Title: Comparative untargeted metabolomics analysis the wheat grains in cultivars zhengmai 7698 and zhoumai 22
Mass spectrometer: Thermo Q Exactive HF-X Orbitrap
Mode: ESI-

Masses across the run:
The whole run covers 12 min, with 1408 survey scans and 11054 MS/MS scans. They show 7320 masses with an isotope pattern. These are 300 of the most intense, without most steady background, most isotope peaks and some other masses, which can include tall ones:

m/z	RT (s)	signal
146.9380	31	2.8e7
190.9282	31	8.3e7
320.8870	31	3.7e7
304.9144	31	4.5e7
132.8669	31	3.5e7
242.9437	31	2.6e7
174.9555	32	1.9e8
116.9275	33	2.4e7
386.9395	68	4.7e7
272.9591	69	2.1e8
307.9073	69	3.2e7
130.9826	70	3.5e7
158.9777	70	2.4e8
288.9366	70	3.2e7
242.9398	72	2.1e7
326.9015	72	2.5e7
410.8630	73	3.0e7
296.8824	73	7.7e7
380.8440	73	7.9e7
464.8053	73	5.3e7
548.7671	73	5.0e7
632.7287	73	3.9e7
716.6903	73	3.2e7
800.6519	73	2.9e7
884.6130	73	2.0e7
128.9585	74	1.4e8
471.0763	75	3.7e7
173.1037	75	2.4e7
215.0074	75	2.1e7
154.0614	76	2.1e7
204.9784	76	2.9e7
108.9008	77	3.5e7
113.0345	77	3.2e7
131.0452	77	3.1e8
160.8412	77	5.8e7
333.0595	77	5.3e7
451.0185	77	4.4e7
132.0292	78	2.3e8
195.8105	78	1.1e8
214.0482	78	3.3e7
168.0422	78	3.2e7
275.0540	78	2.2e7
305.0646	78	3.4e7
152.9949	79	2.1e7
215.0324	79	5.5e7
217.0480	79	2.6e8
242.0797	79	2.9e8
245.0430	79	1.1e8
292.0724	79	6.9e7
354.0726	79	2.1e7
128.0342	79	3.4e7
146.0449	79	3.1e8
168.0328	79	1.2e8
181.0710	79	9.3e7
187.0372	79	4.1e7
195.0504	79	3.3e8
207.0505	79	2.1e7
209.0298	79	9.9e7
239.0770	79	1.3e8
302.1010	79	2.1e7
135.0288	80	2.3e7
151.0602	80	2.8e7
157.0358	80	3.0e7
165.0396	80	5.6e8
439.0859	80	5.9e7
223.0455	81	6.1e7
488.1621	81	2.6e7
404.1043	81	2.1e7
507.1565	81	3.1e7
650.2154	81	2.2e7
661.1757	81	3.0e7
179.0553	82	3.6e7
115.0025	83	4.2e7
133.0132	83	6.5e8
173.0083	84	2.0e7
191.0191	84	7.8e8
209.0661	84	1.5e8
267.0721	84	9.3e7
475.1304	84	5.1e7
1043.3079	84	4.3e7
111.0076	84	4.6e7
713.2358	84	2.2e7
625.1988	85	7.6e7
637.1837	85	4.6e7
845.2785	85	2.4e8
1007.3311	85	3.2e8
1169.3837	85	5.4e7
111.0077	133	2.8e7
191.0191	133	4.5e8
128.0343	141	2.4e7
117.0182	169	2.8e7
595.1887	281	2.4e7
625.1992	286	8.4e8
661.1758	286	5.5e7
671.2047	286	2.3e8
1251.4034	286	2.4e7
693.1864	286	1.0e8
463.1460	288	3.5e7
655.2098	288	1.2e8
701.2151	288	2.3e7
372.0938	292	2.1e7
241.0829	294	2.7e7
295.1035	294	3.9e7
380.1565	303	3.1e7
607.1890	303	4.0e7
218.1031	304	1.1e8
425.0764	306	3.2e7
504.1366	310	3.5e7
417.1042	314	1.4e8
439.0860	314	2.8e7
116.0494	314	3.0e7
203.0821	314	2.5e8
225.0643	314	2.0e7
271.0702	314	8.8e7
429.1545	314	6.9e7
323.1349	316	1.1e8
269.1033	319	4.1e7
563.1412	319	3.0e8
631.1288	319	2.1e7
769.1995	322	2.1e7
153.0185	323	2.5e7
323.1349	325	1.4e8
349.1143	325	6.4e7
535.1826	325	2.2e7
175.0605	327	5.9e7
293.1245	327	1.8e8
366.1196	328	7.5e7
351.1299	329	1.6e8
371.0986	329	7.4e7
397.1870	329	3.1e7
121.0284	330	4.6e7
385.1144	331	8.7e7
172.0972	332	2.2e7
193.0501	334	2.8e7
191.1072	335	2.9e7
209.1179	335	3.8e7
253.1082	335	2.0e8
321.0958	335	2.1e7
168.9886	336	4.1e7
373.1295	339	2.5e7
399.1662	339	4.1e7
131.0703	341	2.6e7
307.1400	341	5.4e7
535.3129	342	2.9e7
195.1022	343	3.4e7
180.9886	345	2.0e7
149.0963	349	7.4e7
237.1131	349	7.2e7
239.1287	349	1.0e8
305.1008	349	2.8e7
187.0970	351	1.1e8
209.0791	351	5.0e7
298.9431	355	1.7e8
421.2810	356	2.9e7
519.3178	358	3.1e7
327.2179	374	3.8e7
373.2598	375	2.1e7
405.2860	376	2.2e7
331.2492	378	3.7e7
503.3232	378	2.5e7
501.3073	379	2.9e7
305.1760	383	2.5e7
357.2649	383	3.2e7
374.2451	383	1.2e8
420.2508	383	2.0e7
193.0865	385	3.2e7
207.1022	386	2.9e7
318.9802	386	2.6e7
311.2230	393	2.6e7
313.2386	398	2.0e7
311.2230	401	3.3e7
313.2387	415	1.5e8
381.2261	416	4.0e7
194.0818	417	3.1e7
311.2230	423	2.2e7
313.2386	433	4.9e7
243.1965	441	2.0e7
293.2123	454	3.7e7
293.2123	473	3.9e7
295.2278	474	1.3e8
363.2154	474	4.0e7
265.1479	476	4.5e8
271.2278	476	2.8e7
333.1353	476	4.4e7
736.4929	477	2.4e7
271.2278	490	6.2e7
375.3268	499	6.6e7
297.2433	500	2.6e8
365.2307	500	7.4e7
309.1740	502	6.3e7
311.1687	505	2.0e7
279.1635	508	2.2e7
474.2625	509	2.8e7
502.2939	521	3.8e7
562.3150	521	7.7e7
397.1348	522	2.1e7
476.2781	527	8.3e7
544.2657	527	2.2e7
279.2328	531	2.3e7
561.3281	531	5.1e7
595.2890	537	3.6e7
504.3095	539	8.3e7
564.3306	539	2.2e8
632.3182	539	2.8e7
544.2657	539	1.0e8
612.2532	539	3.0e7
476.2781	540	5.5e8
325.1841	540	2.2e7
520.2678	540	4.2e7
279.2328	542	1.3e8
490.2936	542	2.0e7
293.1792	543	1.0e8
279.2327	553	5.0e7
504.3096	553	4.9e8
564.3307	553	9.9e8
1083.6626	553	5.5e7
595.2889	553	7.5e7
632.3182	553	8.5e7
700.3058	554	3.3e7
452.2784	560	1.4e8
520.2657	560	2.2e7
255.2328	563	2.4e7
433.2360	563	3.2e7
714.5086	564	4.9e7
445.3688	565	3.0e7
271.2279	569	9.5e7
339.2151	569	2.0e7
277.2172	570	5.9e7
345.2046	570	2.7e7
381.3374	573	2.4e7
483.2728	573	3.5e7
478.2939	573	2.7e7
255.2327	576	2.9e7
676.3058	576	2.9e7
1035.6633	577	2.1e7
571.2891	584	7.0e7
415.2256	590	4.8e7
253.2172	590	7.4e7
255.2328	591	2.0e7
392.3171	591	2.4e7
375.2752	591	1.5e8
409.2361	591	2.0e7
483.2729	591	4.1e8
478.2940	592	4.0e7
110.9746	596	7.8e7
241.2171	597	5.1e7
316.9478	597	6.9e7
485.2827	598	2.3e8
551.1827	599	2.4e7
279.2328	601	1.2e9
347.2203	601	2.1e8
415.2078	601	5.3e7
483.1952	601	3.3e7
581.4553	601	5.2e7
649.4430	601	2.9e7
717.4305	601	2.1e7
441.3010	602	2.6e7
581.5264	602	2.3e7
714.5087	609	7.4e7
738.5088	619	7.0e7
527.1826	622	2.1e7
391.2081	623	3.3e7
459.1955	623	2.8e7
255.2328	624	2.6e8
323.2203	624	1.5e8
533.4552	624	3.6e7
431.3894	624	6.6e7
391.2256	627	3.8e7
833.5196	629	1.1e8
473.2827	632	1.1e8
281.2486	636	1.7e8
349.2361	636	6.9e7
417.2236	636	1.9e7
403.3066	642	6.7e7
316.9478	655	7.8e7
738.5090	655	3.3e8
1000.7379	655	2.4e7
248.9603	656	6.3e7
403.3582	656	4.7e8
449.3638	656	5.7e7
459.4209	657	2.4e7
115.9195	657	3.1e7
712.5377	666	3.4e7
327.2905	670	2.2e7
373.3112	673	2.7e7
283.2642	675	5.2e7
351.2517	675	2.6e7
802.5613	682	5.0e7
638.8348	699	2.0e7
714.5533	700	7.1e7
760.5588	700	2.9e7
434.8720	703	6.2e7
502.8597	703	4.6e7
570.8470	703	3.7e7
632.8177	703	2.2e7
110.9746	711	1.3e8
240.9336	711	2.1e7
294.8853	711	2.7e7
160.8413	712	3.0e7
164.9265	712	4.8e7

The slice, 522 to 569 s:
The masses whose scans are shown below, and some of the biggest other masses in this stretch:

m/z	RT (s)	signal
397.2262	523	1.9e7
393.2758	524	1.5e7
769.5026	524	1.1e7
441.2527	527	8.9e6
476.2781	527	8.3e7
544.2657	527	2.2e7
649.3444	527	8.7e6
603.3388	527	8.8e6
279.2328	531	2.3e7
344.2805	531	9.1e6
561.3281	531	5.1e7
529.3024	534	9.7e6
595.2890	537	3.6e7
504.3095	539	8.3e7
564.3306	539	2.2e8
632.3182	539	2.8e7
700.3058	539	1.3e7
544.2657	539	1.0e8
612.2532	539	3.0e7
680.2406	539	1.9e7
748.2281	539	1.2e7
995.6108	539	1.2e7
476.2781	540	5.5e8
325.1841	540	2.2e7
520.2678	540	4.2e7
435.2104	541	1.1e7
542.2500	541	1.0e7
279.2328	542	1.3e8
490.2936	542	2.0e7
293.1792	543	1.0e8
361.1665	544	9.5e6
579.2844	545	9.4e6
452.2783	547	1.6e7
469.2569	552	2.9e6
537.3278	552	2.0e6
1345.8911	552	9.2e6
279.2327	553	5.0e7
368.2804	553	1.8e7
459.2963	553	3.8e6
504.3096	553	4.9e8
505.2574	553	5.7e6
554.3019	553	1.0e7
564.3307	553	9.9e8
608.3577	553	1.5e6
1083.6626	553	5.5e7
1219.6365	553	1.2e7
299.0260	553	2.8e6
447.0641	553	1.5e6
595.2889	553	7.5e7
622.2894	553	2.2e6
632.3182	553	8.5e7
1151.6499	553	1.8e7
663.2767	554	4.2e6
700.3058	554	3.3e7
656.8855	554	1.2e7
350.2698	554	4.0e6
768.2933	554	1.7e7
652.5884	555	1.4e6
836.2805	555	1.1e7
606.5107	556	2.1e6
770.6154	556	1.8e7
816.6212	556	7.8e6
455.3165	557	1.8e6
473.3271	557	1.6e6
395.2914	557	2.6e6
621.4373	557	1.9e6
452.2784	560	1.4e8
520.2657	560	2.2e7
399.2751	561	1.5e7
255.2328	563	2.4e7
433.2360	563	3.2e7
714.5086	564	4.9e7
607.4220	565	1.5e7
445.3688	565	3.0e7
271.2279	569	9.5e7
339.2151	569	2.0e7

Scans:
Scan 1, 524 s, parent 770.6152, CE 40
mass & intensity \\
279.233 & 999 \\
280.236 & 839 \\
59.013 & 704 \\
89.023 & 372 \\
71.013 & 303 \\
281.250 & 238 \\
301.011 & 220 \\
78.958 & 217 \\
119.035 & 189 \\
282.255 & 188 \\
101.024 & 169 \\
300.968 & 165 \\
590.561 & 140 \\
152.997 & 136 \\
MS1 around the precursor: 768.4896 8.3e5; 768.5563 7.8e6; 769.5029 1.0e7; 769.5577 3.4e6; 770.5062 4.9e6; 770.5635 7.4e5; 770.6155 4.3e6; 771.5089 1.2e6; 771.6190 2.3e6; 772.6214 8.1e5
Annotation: Best ion formula, uncertain: C44H84NO9-. The spectrum may be mixed.

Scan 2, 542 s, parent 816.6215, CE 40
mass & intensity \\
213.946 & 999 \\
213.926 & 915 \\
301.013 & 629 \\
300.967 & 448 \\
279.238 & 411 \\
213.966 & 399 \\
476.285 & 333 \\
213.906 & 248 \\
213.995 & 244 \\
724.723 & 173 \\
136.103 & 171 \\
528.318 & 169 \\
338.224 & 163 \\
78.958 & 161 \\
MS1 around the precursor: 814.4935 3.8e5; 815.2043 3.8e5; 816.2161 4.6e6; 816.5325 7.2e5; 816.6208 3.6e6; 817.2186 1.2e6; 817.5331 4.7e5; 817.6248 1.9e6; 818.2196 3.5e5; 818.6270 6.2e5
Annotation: Best ion formula, uncertain: C45H86NO11-. Another ion of the same compound would help confirm this. Much of the strong signal is not assigned to this ion. The spectrum may be mixed.

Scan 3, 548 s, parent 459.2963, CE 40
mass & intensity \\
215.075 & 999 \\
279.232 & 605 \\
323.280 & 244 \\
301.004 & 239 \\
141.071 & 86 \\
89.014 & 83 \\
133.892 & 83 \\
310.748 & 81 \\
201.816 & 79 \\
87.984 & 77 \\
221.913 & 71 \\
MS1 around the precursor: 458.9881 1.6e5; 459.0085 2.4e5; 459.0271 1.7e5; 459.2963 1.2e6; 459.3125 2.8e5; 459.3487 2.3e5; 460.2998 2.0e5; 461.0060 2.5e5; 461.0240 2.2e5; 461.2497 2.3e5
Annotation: Best ion formula, uncertain: C24H43O8-.

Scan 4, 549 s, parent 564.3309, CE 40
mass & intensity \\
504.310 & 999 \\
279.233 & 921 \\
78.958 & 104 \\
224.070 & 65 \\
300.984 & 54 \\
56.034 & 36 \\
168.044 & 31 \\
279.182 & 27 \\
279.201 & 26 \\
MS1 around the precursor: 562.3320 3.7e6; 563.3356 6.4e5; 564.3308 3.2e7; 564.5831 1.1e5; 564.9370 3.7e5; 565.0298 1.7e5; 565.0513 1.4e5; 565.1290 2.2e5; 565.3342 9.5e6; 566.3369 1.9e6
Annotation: The ion is C27H51NO9P-. Another ion of the same compound would help confirm this.

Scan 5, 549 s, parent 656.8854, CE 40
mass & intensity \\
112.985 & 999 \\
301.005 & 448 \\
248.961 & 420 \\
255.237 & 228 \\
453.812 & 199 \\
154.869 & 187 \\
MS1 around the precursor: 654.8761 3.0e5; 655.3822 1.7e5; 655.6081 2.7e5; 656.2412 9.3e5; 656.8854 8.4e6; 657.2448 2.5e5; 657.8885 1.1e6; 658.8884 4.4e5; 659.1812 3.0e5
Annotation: Likely inorganic or metal-containing ion. (p = 0.80)

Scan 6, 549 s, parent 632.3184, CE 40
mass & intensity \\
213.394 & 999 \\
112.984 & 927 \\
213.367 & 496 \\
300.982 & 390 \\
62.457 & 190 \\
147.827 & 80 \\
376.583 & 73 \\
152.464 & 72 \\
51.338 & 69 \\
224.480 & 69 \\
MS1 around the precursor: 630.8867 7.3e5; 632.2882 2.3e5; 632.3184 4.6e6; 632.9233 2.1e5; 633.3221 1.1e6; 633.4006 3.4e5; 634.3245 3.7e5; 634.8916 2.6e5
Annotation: The ion is C28H52NNaO11P-. Another ion of the same compound would help confirm this. Much of the strong signal is not assigned to this ion.

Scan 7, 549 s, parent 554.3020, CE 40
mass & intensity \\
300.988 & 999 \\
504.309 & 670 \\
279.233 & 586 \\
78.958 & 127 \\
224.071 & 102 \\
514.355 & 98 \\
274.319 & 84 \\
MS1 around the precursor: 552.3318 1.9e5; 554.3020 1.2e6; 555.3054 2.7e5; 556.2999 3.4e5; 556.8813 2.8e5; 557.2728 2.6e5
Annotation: Best ion formula, uncertain: C26H50ClNO7P-. This scan alone may not settle the call.

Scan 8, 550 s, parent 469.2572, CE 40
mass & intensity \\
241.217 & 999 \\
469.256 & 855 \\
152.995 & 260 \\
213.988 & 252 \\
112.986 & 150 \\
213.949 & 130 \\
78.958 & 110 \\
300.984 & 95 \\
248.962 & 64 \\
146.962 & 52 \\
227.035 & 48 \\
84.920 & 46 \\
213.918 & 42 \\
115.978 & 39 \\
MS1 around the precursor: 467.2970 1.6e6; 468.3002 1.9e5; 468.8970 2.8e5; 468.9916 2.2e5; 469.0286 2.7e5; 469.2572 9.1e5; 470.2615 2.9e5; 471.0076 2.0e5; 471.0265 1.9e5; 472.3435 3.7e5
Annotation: The ion is C21H42O9P-. This scan alone may not settle the call.

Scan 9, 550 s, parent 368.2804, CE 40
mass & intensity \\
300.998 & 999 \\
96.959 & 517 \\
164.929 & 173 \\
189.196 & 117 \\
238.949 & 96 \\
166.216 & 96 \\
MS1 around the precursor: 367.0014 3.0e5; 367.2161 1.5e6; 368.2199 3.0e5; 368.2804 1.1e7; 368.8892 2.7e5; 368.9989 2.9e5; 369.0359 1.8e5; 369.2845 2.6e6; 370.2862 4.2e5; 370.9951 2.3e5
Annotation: Best ion formula, uncertain: C21H38NO4-. Much of the strong signal is not assigned to this ion.

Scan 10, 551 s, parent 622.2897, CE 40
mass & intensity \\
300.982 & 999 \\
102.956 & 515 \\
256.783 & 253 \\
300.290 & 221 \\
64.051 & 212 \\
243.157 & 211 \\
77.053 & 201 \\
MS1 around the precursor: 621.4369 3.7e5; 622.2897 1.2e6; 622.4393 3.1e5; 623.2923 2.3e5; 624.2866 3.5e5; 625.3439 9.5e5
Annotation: Best ion formula, uncertain: C27H51ClNNaO9P-. Another ion of the same compound would help confirm this.

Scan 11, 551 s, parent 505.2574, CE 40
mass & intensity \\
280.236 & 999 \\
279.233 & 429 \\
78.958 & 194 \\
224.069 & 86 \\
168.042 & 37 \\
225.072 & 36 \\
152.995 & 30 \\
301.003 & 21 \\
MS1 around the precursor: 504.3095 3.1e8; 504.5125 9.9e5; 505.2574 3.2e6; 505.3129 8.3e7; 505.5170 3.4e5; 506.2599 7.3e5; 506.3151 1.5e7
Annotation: Best ion formula, uncertain: C24H42O9P-. The spectrum may be mixed.

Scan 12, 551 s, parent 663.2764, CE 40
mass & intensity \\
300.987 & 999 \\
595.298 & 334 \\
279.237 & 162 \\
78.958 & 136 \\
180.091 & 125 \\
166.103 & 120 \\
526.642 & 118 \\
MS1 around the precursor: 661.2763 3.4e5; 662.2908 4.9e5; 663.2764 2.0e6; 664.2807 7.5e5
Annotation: No confident match or formula.

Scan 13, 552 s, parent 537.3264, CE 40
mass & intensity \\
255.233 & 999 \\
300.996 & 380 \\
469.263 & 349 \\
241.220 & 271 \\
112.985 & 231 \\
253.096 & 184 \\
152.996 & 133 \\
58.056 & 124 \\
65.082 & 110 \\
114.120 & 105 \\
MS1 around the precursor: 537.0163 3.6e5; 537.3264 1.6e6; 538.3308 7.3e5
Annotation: Best ion formula, uncertain: C26H49O11-. This scan alone may not settle the call. Much of the strong signal is not assigned to this ion.

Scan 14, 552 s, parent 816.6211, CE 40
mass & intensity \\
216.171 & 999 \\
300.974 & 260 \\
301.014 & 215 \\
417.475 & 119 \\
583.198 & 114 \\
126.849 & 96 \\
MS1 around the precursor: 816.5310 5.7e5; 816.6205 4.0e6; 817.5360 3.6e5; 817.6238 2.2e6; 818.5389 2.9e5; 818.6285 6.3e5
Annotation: Best ion formula, uncertain: C45H86NO11-. Another ion of the same compound would help confirm this. Much of the strong signal is not assigned to this ion.

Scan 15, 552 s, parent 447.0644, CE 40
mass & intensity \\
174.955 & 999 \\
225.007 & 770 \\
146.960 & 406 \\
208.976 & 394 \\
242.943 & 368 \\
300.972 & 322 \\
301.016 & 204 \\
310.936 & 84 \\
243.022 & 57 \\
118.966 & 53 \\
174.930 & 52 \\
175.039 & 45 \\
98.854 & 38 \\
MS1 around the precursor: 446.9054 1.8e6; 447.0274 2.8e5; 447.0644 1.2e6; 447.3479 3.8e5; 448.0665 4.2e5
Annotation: Likely inorganic or metal-containing ion. (p = 0.80) The spectrum may be mixed.

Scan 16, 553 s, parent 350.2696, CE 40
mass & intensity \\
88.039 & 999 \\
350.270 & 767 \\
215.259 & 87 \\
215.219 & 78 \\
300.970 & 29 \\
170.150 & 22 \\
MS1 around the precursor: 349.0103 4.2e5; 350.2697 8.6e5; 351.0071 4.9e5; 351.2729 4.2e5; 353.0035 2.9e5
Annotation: Candidate ion formulas, none certain: C21H36NO3- 0.77. If right, neutral C21H37NO3, [M-H]-.

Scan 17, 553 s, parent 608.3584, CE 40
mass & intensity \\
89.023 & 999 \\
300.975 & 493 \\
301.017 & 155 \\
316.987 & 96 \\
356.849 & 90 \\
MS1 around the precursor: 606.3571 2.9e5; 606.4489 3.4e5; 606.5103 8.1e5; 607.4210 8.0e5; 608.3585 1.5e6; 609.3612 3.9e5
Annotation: Candidate ion formulas, none certain: C29H55NO10P- 0.43.

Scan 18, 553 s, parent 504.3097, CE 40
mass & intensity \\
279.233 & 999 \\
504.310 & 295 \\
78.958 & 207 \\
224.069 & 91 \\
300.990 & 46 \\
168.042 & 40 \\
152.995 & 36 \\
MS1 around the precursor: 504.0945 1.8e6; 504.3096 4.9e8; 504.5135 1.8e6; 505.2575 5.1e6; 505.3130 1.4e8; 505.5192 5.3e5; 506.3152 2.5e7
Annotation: C25H47NO7P-; most likely C25H48NO7P as [M-H]-. No structure assigned.

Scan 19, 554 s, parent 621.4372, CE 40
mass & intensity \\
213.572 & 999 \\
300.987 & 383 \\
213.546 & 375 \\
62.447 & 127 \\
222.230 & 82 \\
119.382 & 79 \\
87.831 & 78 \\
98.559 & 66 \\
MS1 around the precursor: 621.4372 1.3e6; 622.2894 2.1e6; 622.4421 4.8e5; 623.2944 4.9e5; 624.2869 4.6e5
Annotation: Best ion formula, uncertain: C36H61O8-. This scan alone may not settle the call. Much of the strong signal is not assigned to this ion.

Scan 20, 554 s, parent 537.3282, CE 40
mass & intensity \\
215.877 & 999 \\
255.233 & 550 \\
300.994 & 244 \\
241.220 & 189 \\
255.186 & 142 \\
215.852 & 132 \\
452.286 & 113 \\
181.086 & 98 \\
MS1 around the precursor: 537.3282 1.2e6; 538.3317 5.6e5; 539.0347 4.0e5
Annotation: Best ion formula, uncertain: C26H49O11-. Much of the strong signal is not assigned to this ion.

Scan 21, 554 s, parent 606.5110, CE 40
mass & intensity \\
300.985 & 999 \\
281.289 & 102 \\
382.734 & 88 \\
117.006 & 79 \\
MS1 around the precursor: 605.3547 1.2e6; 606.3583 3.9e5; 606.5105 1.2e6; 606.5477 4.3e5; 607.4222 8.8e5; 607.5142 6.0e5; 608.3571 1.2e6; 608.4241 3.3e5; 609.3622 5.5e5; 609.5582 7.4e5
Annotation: Best ion formula, uncertain: C37H68NO5-. This scan alone may not settle the call. Much of the strong signal is not assigned to this ion.

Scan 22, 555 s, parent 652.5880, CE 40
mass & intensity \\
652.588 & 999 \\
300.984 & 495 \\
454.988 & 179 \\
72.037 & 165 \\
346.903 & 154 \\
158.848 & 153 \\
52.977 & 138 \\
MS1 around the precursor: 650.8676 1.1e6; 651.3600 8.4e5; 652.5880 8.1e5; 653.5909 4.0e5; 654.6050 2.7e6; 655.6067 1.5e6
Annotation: Likely inorganic or metal-containing ion. (p = 0.65)

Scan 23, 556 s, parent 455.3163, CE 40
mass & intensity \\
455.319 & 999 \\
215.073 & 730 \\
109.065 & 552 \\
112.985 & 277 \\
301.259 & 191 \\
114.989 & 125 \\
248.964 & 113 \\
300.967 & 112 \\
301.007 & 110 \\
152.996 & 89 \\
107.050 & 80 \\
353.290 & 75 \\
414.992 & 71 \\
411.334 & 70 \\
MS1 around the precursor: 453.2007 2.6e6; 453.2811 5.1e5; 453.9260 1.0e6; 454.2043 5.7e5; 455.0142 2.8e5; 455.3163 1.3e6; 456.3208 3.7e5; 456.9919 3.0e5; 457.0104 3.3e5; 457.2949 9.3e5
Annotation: No confident match or formula.

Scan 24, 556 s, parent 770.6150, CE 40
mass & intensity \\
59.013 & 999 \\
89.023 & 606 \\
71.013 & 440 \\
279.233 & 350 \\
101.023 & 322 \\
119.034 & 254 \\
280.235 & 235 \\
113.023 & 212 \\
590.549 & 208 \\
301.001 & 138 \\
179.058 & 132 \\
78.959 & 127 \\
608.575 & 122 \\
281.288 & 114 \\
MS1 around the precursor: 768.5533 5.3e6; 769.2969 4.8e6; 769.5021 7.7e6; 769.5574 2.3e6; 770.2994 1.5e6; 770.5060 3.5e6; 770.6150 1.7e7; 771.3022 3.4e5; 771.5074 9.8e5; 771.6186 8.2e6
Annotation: Likely the lipid HexCer 38:1;O3 (C44H85NO9, [M-H]-). (p = 0.87)

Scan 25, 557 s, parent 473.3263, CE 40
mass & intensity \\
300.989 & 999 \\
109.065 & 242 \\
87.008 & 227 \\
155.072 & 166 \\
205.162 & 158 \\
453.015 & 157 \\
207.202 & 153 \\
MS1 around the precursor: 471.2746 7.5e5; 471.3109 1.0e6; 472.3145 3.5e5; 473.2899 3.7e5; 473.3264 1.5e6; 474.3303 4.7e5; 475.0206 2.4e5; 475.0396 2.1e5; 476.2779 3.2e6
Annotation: No annotation.

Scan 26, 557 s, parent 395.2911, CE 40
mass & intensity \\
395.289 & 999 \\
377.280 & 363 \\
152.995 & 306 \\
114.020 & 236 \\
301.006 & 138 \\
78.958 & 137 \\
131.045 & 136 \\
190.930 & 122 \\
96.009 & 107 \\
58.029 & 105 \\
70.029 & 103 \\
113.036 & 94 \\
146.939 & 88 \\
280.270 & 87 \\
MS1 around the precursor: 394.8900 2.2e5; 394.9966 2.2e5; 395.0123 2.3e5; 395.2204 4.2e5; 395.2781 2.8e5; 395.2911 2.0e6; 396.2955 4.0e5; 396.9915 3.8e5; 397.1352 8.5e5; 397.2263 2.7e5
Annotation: Best ion formula, uncertain: C22H39N2O4-.

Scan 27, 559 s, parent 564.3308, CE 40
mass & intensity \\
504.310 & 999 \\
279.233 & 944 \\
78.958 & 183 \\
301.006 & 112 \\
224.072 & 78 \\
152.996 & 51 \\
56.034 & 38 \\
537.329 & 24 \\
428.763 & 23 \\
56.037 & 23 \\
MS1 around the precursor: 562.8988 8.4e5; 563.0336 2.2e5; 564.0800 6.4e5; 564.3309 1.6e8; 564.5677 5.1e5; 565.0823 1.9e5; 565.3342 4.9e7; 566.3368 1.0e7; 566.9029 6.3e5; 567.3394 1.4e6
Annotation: Appears at about the same time as scan 7, and together they fit one molecule, C26H50NO7P, as [M+Cl]- there and [M+HCOO]- here. The ion is then C27H51NO9P-.

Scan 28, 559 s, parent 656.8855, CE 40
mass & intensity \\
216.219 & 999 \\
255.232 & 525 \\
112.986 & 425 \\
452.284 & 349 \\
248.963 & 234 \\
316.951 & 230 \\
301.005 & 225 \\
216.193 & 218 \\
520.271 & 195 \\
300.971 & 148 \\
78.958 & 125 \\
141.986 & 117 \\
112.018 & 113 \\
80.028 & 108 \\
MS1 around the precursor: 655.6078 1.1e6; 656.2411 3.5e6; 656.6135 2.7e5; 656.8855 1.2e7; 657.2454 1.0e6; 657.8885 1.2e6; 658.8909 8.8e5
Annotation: Likely inorganic or metal-containing ion. This scan alone may not settle the call. (p = 0.78)

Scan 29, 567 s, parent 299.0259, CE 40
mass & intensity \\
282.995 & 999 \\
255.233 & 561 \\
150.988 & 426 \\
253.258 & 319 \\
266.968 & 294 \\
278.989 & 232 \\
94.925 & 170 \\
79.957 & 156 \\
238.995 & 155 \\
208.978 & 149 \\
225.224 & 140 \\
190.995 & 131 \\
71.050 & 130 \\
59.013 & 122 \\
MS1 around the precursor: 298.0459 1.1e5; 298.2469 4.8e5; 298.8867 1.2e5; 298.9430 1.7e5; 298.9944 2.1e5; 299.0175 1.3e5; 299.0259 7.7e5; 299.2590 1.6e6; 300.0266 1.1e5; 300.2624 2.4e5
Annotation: Unassigned. The spectrum may be mixed.

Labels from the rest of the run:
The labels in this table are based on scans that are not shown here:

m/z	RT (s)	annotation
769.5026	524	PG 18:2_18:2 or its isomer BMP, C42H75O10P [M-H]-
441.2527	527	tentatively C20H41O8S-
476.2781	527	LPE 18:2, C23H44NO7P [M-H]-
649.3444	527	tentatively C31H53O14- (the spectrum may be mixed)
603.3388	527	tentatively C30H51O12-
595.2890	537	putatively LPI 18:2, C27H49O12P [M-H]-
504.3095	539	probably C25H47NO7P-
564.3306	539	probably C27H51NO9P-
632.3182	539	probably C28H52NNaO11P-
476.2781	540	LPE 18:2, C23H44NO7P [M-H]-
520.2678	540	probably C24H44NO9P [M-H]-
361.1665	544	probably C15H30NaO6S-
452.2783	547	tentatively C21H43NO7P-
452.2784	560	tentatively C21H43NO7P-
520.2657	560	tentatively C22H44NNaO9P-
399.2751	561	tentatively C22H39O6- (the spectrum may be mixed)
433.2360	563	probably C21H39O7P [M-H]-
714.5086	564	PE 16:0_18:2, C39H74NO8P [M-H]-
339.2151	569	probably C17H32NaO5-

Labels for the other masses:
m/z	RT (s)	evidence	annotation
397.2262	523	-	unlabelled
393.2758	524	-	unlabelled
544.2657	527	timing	probably [M-H+HCOONa]- of the molecule that gives 476.2781 (LPE 18:2)
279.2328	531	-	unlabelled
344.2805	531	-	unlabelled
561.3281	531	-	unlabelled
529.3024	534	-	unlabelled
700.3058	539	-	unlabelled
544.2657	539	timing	probably [M-H+HCOONa]- of the molecule that gives 476.2781 (LPE 18:2)
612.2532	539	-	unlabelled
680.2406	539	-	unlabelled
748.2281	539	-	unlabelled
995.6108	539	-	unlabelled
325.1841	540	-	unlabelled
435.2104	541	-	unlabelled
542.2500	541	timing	probably [M+Na-2H]- of the molecule that gives 520.2678 (C24H44NO9P)
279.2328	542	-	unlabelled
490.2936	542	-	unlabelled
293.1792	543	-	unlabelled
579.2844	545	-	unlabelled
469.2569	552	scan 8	probably C21H42O9P-
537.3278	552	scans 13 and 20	tentatively C26H49O11- (the spectrum may be mixed)
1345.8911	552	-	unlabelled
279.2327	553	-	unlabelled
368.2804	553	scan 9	tentatively C21H38NO4- (the spectrum may be mixed)
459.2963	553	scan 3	tentatively C24H43O8-
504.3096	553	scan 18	probably C25H48NO7P [M-H]-
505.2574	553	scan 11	tentatively C24H42O9P- (the spectrum may be mixed)
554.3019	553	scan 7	tentatively C26H50ClNO7P-, which with 564.3307 fits [M+Cl]- of C26H50NO7P
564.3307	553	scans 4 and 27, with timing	probably [M+HCOO]- of the molecule that gives 554.3019 (tentatively C26H50NO7P)
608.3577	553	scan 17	unlabelled
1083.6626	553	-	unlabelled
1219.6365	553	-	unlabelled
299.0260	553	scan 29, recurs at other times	unlabelled (perhaps background, or a peak's tail)
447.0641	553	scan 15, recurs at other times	probably an inorganic or metal-containing ion (perhaps background, or a peak's tail)
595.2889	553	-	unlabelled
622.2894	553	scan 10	tentatively C27H51ClNNaO9P-
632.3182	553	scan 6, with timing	probably C28H52NNaO11P- (the spectrum may be mixed), though it may just be [M+CF3COO]- of the molecule that gives 554.3019 (tentatively C26H50NO7P)
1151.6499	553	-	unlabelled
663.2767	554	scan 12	unlabelled
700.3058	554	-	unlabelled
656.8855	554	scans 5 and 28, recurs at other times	probably an inorganic or metal-containing ion (perhaps background, or a peak's tail)
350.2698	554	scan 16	unlabelled
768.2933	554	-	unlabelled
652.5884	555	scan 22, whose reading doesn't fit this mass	unlabelled
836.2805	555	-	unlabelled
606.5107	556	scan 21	tentatively C37H68NO5- (the spectrum may be mixed)
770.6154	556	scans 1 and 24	likely HexCer 38:1;O3, C44H85NO9 [M-H]-
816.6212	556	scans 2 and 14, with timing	probably [M+HCOO]- of the molecule that gives 770.6154 (likely HexCer 38:1;O3)
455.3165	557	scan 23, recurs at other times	unlabelled (perhaps background, or a peak's tail)
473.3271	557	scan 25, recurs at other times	unlabelled (perhaps background, or a peak's tail)
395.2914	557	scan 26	tentatively C22H39N2O4-
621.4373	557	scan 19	tentatively C36H61O8- (the spectrum may be mixed)
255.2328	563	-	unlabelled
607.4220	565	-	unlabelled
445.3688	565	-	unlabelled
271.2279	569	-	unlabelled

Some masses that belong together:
- At 527 s, 2 masses probably come from one molecule, LPE 18:2 (C23H44NO7P): 476.2781 [M-H]- and 544.2657 [M-H+HCOONa]-.
- At 540 s, 2 masses probably come from one molecule, LPE 18:2 (C23H44NO7P): 476.2781 [M-H]- and 544.2657 [M-H+HCOONa]-.
- At 540 s, 2 masses probably come from one molecule, C24H44NO9P: 520.2678 [M-H]- and 542.2500 [M+Na-2H]-.
- At 553 s, 2 masses probably come from one molecule, C26H50NO7P: 554.3019 [M+Cl]- and 564.3307 [M+HCOO]-.
- At 556 s, 2 masses probably come from one molecule, likely HexCer 38:1;O3 (C44H85NO9): 770.6154 [M-H]- and 816.6212 [M+HCOO]-.